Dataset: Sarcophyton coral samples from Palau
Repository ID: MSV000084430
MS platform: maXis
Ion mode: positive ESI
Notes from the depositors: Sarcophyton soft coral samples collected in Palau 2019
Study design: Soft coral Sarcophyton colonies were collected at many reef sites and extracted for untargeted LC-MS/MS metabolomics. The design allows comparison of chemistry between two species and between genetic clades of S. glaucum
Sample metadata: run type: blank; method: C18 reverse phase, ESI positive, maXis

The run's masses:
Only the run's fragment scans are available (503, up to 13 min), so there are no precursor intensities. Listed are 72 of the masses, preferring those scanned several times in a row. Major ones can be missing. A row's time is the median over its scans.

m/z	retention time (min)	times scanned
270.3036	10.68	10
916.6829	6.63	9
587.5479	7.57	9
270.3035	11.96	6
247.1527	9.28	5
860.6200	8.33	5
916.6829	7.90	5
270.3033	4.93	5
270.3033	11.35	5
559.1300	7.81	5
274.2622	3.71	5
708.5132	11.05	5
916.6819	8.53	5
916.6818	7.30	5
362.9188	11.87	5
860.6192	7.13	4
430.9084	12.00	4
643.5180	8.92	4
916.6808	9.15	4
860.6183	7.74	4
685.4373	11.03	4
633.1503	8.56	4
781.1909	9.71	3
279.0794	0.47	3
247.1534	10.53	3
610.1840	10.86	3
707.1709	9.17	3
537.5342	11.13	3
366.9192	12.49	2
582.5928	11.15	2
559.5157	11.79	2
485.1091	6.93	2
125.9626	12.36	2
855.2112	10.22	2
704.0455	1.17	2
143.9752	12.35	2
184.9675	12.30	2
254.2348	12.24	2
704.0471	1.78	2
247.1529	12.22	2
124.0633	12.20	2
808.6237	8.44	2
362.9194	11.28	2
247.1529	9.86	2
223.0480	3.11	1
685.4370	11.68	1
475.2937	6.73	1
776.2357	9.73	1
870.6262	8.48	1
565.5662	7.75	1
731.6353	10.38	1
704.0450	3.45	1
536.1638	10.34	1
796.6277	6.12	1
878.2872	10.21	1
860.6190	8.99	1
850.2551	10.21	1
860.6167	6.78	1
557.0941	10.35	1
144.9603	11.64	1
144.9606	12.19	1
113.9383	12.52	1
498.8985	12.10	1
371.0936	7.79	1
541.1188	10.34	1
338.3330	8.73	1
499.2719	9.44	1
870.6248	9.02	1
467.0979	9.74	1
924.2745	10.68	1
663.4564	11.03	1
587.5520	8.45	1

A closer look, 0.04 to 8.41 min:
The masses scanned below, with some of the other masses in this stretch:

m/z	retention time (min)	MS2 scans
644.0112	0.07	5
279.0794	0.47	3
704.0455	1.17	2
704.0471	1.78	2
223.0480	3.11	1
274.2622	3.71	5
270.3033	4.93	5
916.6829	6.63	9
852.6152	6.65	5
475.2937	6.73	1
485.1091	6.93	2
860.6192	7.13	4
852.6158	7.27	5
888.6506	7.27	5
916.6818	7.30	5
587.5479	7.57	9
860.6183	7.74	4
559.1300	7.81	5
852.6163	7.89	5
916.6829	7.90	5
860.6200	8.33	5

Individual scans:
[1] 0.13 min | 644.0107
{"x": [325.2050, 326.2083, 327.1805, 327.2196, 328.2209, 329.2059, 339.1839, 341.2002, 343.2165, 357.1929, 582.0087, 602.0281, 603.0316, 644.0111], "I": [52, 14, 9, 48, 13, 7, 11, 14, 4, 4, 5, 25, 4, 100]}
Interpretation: Likely inorganic or metal-containing ion. This scan alone may not settle the call. (p = 0.78)

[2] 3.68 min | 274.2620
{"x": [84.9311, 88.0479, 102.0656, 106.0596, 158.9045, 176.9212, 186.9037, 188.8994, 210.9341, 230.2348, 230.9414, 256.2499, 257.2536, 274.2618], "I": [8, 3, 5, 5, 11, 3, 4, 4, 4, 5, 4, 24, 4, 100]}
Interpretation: Precursor loses H2O to 256.2499. No formula scored well. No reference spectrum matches.

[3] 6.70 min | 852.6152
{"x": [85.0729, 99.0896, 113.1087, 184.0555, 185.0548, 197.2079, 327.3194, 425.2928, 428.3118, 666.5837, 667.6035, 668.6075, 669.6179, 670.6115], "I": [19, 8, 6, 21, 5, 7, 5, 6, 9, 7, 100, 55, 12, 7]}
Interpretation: Ion formula probably C48H87NO9P+. (p = 0.52).
Fragment ions:
666.5837 C44H76NO3+
667.6035 C45H79O3+
669.6179 C45H81O3+

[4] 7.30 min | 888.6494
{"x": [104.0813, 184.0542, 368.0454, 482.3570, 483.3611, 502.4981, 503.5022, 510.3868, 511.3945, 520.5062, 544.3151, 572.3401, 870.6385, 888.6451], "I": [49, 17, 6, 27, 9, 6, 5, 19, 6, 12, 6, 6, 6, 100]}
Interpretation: Precursor loses H2O to 870.6385. By mass alone: 104.0813 C3H10N3O+. No formula scored well. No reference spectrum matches.

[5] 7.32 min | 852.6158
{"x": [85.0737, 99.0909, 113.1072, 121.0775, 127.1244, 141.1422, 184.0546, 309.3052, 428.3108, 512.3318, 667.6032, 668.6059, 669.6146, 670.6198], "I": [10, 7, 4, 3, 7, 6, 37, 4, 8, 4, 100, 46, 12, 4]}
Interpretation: Ion formula probably C48H87NO9P+.

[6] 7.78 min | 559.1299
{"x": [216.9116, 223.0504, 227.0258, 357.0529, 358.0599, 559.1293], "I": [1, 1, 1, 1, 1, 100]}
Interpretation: Ion formula probably C26H25ClN6NaO3S+. (p = 0.53).
Ranked candidates for C26H25ClN6O3S [M+Na]+:
N#CCCN(C1CCCC1)S(=O)(=O)c1ccc(Nc2ncc3c(n2)-c2ccc(Cl)cc2NC(=O)C3)cc1 (0.11)
[C-]#[N+]CCN(C1CCCC1)S(=O)(=O)c1ccc(Nc2ncc3c(n2)-c2ccc(Cl)cc2NC(=O)C3)cc1 (0.04)
other (0.85)

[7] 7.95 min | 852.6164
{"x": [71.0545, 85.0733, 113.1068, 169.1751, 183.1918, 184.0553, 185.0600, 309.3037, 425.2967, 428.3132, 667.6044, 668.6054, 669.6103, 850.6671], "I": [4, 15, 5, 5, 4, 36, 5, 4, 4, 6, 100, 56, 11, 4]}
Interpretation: Ion formula probably C48H87NO9P+.

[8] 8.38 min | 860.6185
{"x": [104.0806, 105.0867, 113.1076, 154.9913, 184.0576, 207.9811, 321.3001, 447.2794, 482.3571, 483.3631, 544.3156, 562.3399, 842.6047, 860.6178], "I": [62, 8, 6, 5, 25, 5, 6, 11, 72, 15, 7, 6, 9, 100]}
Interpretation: Precursor loses H2O to 842.6047. By mass alone: 113.1076 C6H13N2+. No formula scored well. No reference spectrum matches.

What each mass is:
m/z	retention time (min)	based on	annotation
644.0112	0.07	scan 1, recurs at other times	probably an inorganic or metal-containing ion (perhaps background, or a peak's tail)
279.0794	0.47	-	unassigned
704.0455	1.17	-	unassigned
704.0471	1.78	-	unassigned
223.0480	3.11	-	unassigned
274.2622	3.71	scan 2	unassigned
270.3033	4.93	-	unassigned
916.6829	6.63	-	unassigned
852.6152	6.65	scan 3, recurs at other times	tentatively C48H87NO9P+ (perhaps background, or a peak's tail)
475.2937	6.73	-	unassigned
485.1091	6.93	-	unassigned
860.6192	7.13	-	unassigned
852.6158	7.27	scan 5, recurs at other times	tentatively C48H87NO9P+ (perhaps background, or a peak's tail)
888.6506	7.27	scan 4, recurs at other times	unassigned (perhaps background, or a peak's tail)
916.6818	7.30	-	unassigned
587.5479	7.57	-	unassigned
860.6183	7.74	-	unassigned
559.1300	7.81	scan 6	tentatively C26H25ClN6NaO3S+
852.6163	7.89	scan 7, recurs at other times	tentatively C48H87NO9P+ (perhaps background, or a peak's tail)
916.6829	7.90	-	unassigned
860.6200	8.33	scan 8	unassigned